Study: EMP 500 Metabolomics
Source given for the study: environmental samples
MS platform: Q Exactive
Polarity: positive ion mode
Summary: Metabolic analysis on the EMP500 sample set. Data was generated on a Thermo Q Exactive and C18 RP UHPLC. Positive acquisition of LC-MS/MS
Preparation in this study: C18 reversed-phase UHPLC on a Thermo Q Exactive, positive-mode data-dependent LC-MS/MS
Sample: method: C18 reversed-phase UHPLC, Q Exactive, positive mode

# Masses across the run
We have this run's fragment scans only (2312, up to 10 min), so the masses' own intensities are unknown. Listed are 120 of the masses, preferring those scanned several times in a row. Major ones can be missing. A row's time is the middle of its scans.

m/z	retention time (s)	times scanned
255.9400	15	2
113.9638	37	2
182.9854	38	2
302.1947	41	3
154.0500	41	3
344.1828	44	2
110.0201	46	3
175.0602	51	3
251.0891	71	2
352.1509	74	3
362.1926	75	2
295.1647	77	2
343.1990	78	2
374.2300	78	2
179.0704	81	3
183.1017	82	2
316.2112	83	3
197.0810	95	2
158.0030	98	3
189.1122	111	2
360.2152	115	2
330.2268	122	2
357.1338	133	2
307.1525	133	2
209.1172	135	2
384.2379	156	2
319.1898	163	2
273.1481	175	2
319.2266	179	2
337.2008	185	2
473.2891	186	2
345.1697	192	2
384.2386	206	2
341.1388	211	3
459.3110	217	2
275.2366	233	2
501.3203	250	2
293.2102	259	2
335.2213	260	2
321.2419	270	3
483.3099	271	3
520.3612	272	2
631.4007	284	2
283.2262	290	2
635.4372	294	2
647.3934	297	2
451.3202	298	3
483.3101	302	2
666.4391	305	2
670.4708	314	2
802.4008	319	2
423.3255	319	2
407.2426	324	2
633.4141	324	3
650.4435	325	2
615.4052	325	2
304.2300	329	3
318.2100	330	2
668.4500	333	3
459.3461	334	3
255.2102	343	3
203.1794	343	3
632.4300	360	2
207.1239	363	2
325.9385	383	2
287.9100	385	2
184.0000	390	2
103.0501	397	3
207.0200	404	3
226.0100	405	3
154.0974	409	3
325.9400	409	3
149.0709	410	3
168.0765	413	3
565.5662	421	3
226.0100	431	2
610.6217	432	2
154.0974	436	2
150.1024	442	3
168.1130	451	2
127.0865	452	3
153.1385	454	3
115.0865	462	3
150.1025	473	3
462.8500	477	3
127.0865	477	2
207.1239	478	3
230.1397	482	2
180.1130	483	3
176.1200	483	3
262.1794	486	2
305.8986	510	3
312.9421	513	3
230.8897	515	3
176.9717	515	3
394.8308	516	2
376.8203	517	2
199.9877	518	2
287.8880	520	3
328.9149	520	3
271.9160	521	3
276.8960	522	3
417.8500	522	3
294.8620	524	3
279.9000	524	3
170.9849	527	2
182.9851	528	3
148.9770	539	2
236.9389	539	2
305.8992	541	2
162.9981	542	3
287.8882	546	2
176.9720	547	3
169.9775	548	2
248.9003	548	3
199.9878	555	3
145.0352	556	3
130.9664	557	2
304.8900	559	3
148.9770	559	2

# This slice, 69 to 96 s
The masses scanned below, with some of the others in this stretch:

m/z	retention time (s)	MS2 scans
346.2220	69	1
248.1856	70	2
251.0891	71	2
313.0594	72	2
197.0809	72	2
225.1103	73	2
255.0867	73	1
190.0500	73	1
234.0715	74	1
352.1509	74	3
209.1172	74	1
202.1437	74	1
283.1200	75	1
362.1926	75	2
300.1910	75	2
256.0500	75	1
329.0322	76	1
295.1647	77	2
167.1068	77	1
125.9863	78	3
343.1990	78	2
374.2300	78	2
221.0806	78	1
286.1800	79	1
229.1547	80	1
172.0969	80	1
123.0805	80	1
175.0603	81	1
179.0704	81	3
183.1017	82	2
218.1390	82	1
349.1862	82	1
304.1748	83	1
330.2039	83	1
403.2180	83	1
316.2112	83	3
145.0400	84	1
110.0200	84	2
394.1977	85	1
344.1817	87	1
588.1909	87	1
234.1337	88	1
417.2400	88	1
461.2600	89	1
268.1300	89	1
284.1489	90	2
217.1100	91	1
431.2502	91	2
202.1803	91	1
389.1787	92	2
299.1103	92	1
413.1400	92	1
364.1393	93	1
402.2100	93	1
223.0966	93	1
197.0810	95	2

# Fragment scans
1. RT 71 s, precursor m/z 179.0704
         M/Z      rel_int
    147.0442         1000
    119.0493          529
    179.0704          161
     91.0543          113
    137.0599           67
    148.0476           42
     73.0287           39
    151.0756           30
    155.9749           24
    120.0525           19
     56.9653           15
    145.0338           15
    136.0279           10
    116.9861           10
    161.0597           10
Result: Composition C10H11O3+; not identified further. (p = 1.00). Class: Cinnamic acids and derivatives.
Assigned peaks: 91.0543 C7H7+ loss of C3H4O3 | 119.0493 C8H7O+ loss of C2H4O2 | 137.0599 C8H9O2+ loss of C2H2O | 147.0442 C9H7O2+ loss of CH4O | 179.0704 precursor

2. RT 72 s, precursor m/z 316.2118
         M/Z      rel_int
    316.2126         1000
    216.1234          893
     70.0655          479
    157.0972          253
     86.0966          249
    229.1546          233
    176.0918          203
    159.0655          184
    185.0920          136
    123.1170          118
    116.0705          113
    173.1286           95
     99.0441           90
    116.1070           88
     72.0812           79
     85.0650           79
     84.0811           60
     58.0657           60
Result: Likely formula C16H29NO5 ([M+H]+, ion C16H30NO5+). (p = 0.73).
Ranked candidates for C16H29NO5 [M+H]+: 0.38 COC(=O)CCC(=O)OCCN1C(C)(C)CC(O)CC1(C)C | 0.13 C=C(CC(=O)OC)OOCCN1C(C)(C)CC(O)CC1(C)C | 0.04 CC1(C)CC(O)CC(C)(C)N1CCOC(=O)CCCC(=O)O (in silico) | 0.45 not listed
Assigned peaks: 58.0657 C3H8N+ | 70.0655 C4H8N+ | 72.0812 C4H10N+ | 84.0811 C5H10N+ | 85.0650 C5H9O+ | 86.0966 C5H12N+ | 99.0441 C5H7O2+ | 116.0705 C5H10NO2+ | 116.1070 C6H14NO+ | 123.1170 C9H15+ | 159.0655 C7H11O4+ | 176.0918 C7H14NO4+ | 216.1234 C10H18NO4+ | 316.2126 precursor

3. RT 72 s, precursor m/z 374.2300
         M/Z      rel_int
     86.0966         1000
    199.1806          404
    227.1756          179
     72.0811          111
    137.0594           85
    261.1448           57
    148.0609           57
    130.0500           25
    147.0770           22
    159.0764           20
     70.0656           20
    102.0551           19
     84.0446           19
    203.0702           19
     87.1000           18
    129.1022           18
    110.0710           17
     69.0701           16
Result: [M+H]+ of C17H31N3O6; a weak lead is Ile-Ile-Glu, CCC(C)C(N)C(=O)NC(C(=O)NC(CCC(=O)O)C(=O)O)C(C)CC or something close to it. (p = 0.51).
Ranked candidates for C17H31N3O6 [M+H]+: 0.16 Ile-Ile-Glu, CCC(C)C(N)C(=O)NC(C(=O)NC(CCC(=O)O)C(=O)O)C(C)CC | 0.10 Leu-Leu-Glu, CC(C)CC(N)C(=O)NC(CC(C)C)C(=O)NC(CCC(=O)O)C(=O)O | 0.07 Ile-Leu-Glu, CCC(C)C(N)C(=O)NC(CC(C)C)C(=O)NC(CCC(=O)O)C(=O)O | 0.05 Leu-Ile-Glu, CCC(C)C(NC(=O)C(N)CC(C)C)C(=O)NC(CCC(=O)O)C(=O)O | 0.62 not listed
Assigned peaks: 72.0811 C4H10N+ | 86.0966 C5H12N+ | 137.0594 C8H9O2+ | 148.0609 C5H10NO4+ | 199.1806 C11H23N2O+ | 227.1756 C12H23N2O2+ | 261.1448 C11H21N2O5+

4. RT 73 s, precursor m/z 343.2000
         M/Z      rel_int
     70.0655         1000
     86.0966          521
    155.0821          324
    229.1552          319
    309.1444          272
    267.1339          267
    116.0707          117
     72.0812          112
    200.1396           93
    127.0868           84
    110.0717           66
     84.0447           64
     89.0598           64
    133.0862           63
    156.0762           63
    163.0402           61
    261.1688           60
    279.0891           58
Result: Likely formula C15H26N4O5 ([M+H]+, ion C15H27N4O5+). (p = 0.95).
Ranked candidates for C15H26N4O5 [M+H]+: 0.12 Asn-Ile-Pro, CCC(C)C(NC(=O)C(N)CC(N)=O)C(=O)N1CCCC1C(=O)O | 0.05 Asn-Leu-Pro, CC(C)CC(NC(=O)C(N)CC(N)=O)C(=O)N1CCCC1C(=O)O | 0.83 not listed
Assigned peaks: 70.0655 C4H8N+ | 72.0812 C4H10N+ | 84.0447 C4H6NO+ | 86.0966 C5H12N+ | 89.0598 C4H9O2+ | 110.0717 C5H8N3+ | 116.0707 C5H10NO2+ | 127.0868 C6H11N2O+ | 155.0821 C7H11N2O2+ | 156.0762 C6H10N3O2+ | 200.1396 C9H18N3O2+ | 229.1552 C11H21N2O3+ | 267.1339 C13H19N2O4+ loss of C2H8N2O

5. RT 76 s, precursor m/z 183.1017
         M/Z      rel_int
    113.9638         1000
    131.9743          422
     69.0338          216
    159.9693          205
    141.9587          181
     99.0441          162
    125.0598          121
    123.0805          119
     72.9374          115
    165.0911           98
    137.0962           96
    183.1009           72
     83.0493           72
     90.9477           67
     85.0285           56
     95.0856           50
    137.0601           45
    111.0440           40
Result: Tentative composition C10H15O3+. Some main peaks are unassigned, so the spectrum may be mixed.

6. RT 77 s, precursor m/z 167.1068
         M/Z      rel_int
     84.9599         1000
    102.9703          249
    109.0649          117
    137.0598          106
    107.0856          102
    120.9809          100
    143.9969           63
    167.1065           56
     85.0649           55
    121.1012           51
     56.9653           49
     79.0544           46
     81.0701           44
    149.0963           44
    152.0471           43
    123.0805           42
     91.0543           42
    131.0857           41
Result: Likely formula C10H14O2 ([M+H]+, ion C10H15O2+). Some main peaks are unassigned, so the spectrum may be mixed.

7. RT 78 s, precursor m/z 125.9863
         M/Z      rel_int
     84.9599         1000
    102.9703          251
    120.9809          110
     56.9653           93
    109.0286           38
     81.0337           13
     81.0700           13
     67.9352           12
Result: Likely calcium adduct ion: CaC3H4NO2+. (p = 0.65)

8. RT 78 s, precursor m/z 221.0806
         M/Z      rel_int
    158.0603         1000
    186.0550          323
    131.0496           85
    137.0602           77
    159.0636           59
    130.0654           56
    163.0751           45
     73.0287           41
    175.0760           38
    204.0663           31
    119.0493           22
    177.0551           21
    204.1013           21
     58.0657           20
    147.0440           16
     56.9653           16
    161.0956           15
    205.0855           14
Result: Composition C12H13O4+; not identified further. This scan alone may not settle the call. Some main peaks are unassigned, so the spectrum may be mixed.

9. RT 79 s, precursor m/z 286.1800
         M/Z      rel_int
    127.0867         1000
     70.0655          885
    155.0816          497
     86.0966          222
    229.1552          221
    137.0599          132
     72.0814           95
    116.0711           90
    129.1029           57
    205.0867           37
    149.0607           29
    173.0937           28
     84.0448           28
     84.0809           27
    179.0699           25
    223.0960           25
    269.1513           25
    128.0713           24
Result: Small ions: 116.0711 C5H10NO2+, 86.0966 C5H12N+, 72.0814 C4H10N+, 70.0655 C4H8N+.

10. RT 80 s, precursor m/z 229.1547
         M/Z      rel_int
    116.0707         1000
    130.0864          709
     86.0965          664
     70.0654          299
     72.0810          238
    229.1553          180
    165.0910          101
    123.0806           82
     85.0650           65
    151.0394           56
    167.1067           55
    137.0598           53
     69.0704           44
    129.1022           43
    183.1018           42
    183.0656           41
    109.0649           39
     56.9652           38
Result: Composition C11H21N2O3+; not identified further. (p = 1.00). Class: Carboxylic acids and derivatives.
Assigned peaks: 69.0704 C5H9+ | 70.0654 C4H8N+ | 72.0810 C4H10N+ | 85.0650 C5H9O+ | 86.0965 C5H12N+ | 116.0707 C5H10NO2+ | 123.0806 C8H11O+ | 129.1022 C6H13N2O+ | 130.0864 C6H12NO2+ loss of C5H9NO | 137.0598 C8H9O2+ | 165.0910 C10H13O2+ | 167.1067 C10H15O2+ loss of CH6N2O | 183.1018 C10H15O3+ loss of CH6N2 | 229.1553 precursor

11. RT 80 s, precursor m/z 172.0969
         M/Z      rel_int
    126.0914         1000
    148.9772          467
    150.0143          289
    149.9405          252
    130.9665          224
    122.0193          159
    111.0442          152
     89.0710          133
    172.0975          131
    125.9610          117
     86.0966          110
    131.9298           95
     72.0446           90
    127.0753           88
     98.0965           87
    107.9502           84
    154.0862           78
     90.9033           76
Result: Likely formula C8H13NO3 ([M+H]+, ion C8H14NO3+). Some main peaks are unassigned, so the spectrum may be mixed.

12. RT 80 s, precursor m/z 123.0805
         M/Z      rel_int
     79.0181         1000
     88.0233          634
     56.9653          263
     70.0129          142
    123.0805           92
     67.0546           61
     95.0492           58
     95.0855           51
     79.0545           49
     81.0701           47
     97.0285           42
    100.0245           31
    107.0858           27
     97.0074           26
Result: Likely formula C8H10O ([M+H]+, ion C8H11O+). Some main peaks are unassigned, so the spectrum may be mixed.

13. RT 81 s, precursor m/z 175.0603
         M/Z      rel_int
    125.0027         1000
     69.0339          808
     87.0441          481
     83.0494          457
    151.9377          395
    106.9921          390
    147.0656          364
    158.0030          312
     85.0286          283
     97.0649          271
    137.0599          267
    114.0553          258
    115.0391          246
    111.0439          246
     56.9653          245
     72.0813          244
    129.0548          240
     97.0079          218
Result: Composition C7H11O5+; not identified further. (p = 0.99).
Ranked candidates: 0.29 O=COC1COC2C(O)COC12 as [M+H]+ | 0.06 O=COC(CO)C1OCC(O)C1O as [M+H-H2O]+ | 0.03 [2-(3,4-dihydroxyoxolan-2-yl)-2-hydroxyethyl] formate, O=COCC(O)C1OCC(O)C1O as [M+H-H2O]+ | 0.62 not listed
Assigned peaks: 69.0339 C4H5O+ | 83.0494 C5H7O+ loss of C2H4O4 | 85.0286 C4H5O2+ loss of C3H6O3 | 87.0441 C4H7O2+ loss of C3H4O3 | 97.0649 C6H9O+ loss of CH2O4 | 111.0439 C6H7O2+ loss of CH2O2 + H2O | 115.0391 C5H7O3+ loss of C2H4O2 | 129.0548 C6H9O3+ loss of CH2O2 | 147.0656 C6H11O4+ loss of CO

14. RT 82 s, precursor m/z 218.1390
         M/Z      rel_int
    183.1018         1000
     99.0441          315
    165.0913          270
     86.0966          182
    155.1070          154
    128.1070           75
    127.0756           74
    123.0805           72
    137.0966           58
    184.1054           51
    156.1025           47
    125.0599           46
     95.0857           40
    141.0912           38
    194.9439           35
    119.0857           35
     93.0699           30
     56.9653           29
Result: Likely formula C10H16O4 ([M+NH4]+, ion C10H20NO4+). (p = 0.97).
Ranked candidates for C10H16O4 [M+NH4]+: 0.17 6,9-dioxo-decanoic acid, CC(=O)CCC(=O)CCCCC(=O)O | 0.83 not listed
Assigned peaks: 95.0857 C7H11+ | 99.0441 C5H7O2+ | 123.0805 C8H11O+ | 125.0599 C7H9O2+ | 127.0756 C7H11O2+ loss of C3H9NO2 | 137.0966 C9H13O+ | 155.1070 C9H15O2+ loss of CH5NO2 | 156.1025 C8H14NO2+ loss of C2H6O2 | 165.0913 C10H13O2+ loss of 2 H2O + NH3 | 183.1018 C10H15O3+ loss of H2O + NH3

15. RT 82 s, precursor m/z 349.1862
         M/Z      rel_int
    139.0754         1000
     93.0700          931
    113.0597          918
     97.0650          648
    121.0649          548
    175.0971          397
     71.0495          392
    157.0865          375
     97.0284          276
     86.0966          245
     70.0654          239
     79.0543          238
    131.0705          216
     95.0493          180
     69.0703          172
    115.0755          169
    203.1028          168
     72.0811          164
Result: Formula candidates: C17H25N4O4+ 0.22. Small ions: 157.0865 C8H13O3+, 131.0705 C6H11O3+, 121.0649 C8H9O+, 115.0755 C6H11O2+, 113.0597 C6H9O2+, 97.0650 C6H9O+, 95.0493 C6H7O+, 93.0700 C7H9+, 86.0966 C5H12N+, 79.0543 C6H7+, 72.0811 C4H10N+, 71.0495 C4H7O+, 70.0654 C4H8N+, 69.0703 C5H9+.

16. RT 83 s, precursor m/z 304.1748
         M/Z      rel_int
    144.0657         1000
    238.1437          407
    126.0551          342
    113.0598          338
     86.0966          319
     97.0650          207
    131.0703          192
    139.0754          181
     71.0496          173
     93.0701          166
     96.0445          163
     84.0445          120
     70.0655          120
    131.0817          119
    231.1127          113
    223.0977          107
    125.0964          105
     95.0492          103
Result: Tentative composition C14H26NO6+. (p = 0.88).
Ranked candidates for C14H25NO6 [M+H]+: 0.05 CC(=O)NC1C(OC2CCCCC2)OC(CO)C(O)C1O | 0.04 CCCCC(=O)NC1C(C(O)CO)OC2OC(C)(C)OC21 | 0.03 CC(C)CC(=O)NC1C(C(O)CO)OC2OC(C)(C)OC21 | 0.88 not listed
Assigned peaks: 70.0655 C4H8N+ | 71.0496 C4H7O+ | 84.0445 C4H6NO+ | 86.0966 C5H12N+ | 93.0701 C7H9+ | 95.0492 C6H7O+ | 96.0445 C5H6NO+ | 97.0650 C6H9O+ | 113.0598 C6H9O2+ | 125.0964 C8H13O+ | 126.0551 C6H8NO2+ | 131.0703 C6H11O3+ | 139.0754 C8H11O2+ | 144.0657 C6H10NO3+ | 223.0977 C12H15O4+ | 238.1437 C13H20NO3+

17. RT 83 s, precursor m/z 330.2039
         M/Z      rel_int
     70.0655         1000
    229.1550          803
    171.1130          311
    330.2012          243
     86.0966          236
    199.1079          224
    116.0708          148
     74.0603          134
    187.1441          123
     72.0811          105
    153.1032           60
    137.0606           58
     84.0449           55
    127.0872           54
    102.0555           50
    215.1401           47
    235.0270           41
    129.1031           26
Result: Likely formula C15H27N3O5 ([M+H]+, ion C15H28N3O5+). (p = 0.97). Class: Carboxylic acids and derivatives.
Ranked candidates for C15H27N3O5 [M+H]+: 0.18 Thr-Ile-Pro, CCC(C)C(NC(=O)C(N)C(C)O)C(=O)N1CCCC1C(=O)O | 0.04 Thr-Pro-Ile, CCC(C)C(NC(=O)C1CCCN1C(=O)C(N)C(C)O)C(=O)O | 0.78 not listed
Assigned peaks: 70.0655 C4H8N+ | 72.0811 C4H10N+ | 74.0603 C3H8NO+ | 84.0449 C4H6NO+ | 86.0966 C5H12N+ | 102.0555 C4H8NO2+ | 116.0708 C5H10NO2+ | 127.0872 C6H11N2O+ | 137.0606 C8H9O2+ | 153.1032 C8H13N2O+ | 171.1130 C8H15N2O2+ | 187.1441 C9H19N2O2+ | 199.1079 C9H15N2O3+ | 215.1401 C10H19N2O3+ | 229.1550 C11H21N2O3+ | 330.2012 precursor

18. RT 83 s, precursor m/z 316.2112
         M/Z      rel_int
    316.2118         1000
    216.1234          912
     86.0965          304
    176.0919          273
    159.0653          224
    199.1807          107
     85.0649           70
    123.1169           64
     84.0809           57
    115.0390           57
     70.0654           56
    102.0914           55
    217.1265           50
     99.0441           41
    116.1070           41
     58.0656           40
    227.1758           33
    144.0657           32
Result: Tentatively COC(=O)CCC(=O)OCCN1C(C)(C)CC(O)CC1(C)C (C16H29NO5, [M+H]+). (p = 0.62).
Ranked candidates for C16H29NO5 [M+H]+: 0.62 COC(=O)CCC(=O)OCCN1C(C)(C)CC(O)CC1(C)C | 0.06 C=C(CC(=O)OC)OOCCN1C(C)(C)CC(O)CC1(C)C | 0.03 COC(=O)CCC(=O)OCCN1C(C)(C)CCC(O)C1(C)C | 0.29 not listed
Assigned peaks: 58.0656 C3H8N+ | 70.0654 C4H8N+ | 84.0809 C5H10N+ | 85.0649 C5H9O+ | 86.0965 C5H12N+ | 99.0441 C5H7O2+ | 102.0914 C5H12NO+ | 115.0390 C5H7O3+ | 116.1070 C6H14NO+ | 123.1169 C9H15+ | 159.0653 C7H11O4+ | 176.0919 C7H14NO4+ | 216.1234 C10H18NO4+ | 316.2118 precursor

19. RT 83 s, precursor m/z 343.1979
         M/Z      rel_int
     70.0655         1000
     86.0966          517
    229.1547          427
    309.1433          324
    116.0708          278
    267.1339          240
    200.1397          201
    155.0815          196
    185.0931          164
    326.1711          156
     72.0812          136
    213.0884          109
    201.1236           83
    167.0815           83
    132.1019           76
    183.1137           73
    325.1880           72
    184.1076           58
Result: Likely formula C15H26N4O5 ([M+H]+, ion C15H27N4O5+). (p = 0.96).
Assigned peaks: 70.0655 C4H8N+ | 72.0812 C4H10N+ | 86.0966 C5H12N+ | 116.0708 C5H10NO2+ | 132.1019 C6H14NO2+ | 155.0815 C7H11N2O2+ | 167.0815 C8H11N2O2+ | 183.1137 C9H15N2O2+ | 184.1076 C8H14N3O2+ | 185.0931 C8H13N2O3+ | 200.1397 C9H18N3O2+ | 201.1236 C9H17N2O3+ | 229.1547 C11H21N2O3+ | 267.1339 C13H19N2O4+ loss of C2H8N2O | 325.1880 C15H25N4O4+ loss of H2O | 326.1711 C15H24N3O5+ loss of NH3

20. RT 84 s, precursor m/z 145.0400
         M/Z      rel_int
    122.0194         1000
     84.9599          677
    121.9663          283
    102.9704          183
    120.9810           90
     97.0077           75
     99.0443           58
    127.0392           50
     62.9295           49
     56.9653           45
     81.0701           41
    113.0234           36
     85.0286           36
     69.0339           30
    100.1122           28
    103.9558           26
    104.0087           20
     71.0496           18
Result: No confident match or formula.

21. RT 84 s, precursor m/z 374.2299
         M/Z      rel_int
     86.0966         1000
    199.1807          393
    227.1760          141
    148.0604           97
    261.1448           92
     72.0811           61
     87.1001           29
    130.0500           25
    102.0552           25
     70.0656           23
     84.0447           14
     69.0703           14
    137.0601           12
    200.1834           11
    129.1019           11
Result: [M+H]+ of C17H31N3O6; a weak lead is Ile-Ile-Glu, CCC(C)C(N)C(=O)NC(C(=O)NC(CCC(=O)O)C(=O)O)C(C)CC or something close to it. (p = 0.51).
Ranked candidates for C17H31N3O6 [M+H]+: 0.17 Ile-Ile-Glu, CCC(C)C(N)C(=O)NC(C(=O)NC(CCC(=O)O)C(=O)O)C(C)CC | 0.10 Leu-Leu-Glu, CC(C)CC(N)C(=O)NC(CC(C)C)C(=O)NC(CCC(=O)O)C(=O)O | 0.07 Ile-Leu-Glu, CCC(C)C(N)C(=O)NC(CC(C)C)C(=O)NC(CCC(=O)O)C(=O)O | 0.05 Leu-Ile-Glu, CCC(C)C(NC(=O)C(N)CC(C)C)C(=O)NC(CCC(=O)O)C(=O)O | 0.61 not listed
Assigned peaks: 72.0811 C4H10N+ | 86.0966 C5H12N+ | 148.0604 C5H10NO4+ | 199.1807 C11H23N2O+ | 227.1760 C12H23N2O2+ | 261.1448 C11H21N2O5+

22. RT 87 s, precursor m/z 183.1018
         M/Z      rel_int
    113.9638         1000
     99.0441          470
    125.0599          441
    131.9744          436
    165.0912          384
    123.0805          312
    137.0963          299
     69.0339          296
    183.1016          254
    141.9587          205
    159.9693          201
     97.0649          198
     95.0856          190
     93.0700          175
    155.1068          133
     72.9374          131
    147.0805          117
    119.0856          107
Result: Likely formula C10H14O3 ([M+H]+, ion C10H15O3+). (p = 0.84).
Assigned peaks: 69.0339 C4H5O+ | 93.0700 C7H9+ loss of C3H6O3 | 95.0856 C7H11+ loss of C3H4O3 | 97.0649 C6H9O+ loss of C4H6O2 | 99.0441 C5H7O2+ loss of C5H8O | 119.0856 C9H11+ loss of CH2O2 + H2O | 123.0805 C8H11O+ loss of C2H4O2 | 125.0599 C7H9O2+ loss of C3H6O | 137.0963 C9H13O+ loss of CH2O2 | 147.0805 C10H11O+ loss of 2 H2O | 155.1068 C9H15O2+ loss of CO | 165.0912 C10H13O2+ loss of H2O | 183.1016 precursor

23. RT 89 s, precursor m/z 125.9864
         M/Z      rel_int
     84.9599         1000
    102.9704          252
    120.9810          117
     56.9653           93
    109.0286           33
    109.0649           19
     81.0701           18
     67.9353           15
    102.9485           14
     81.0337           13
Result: Likely calcium adduct ion: CaC3H4NO2+. (p = 0.65)

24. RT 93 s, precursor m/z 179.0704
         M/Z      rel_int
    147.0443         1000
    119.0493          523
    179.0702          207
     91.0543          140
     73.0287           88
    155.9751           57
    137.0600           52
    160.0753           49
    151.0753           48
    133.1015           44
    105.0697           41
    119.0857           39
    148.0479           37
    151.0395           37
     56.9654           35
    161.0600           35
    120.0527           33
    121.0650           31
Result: Composition C10H11O3+; not identified further. (p = 1.00).
Assigned peaks: 73.0287 C3H5O2+ | 91.0543 C7H7+ loss of C3H4O3 | 105.0697 C8H9+ loss of C2H2O3 | 119.0493 C8H7O+ loss of C2H4O2 | 137.0600 C8H9O2+ loss of C2H2O | 147.0443 C9H7O2+ loss of CH4O | 151.0753 C9H11O2+ loss of CO | 179.0702 precursor

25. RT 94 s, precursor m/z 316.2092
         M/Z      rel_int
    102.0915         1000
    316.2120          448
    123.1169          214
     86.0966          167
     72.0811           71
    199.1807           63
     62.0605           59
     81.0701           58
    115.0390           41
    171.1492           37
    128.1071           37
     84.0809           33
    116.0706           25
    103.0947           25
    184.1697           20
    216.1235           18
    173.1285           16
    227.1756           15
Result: Small ions: 123.1169 C9H15+, 102.0915 C5H12NO+, 86.0966 C5H12N+, 81.0701 C6H9+, 72.0811 C4H10N+, 62.0605 C2H8NO+.

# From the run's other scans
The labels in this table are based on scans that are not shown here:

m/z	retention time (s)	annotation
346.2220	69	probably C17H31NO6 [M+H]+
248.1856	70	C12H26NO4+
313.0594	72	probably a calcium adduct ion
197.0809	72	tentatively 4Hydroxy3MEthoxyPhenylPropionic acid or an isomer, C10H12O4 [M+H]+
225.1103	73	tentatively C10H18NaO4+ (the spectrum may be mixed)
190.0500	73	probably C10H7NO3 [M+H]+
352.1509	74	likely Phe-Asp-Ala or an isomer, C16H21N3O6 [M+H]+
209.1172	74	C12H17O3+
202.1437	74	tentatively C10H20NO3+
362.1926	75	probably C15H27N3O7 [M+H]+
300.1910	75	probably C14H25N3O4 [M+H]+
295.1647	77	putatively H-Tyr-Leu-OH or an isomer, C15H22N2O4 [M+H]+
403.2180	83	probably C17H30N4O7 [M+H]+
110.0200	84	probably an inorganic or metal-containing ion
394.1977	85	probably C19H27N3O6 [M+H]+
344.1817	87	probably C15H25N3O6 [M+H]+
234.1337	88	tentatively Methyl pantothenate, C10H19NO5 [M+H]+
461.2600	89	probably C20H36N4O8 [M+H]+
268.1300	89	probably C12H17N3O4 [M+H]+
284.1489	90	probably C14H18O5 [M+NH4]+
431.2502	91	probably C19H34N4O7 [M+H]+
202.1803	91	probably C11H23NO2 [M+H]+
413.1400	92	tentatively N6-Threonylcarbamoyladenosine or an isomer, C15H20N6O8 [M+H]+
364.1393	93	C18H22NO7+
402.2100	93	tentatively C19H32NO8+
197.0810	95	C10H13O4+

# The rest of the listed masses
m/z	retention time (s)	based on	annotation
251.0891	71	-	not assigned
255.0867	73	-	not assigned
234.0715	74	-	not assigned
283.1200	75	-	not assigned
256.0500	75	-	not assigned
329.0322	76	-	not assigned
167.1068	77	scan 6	probably C10H14O2 [M+H]+ (the spectrum may be mixed)
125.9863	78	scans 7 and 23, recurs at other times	probably a calcium adduct ion (perhaps background, or a peak's tail)
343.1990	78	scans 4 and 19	probably C15H26N4O5 [M+H]+
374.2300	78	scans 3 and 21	tentatively Ile-Ile-Glu or an isomer, C17H31N3O6 [M+H]+
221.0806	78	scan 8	probably C12H13O4+ (the spectrum may be mixed)
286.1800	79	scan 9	not assigned
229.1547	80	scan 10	C11H21N2O3+
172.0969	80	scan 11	probably C8H13NO3 [M+H]+ (the spectrum may be mixed)
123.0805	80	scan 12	probably C8H10O [M+H]+ (the spectrum may be mixed)
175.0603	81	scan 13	C7H11O5+
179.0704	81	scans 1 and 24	C10H11O3+
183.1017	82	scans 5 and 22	probably C10H14O3 [M+H]+
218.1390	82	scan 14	probably C10H16O4 [M+NH4]+
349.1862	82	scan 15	not assigned
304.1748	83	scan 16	tentatively C14H26NO6+
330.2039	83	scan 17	probably C15H27N3O5 [M+H]+
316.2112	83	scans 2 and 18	tentatively COC(=O)CCC(=O)OCCN1C(C)(C)CC(O)CC1(C)C, C16H29NO5 [M+H]+, usually a lab contaminant
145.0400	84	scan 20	not assigned
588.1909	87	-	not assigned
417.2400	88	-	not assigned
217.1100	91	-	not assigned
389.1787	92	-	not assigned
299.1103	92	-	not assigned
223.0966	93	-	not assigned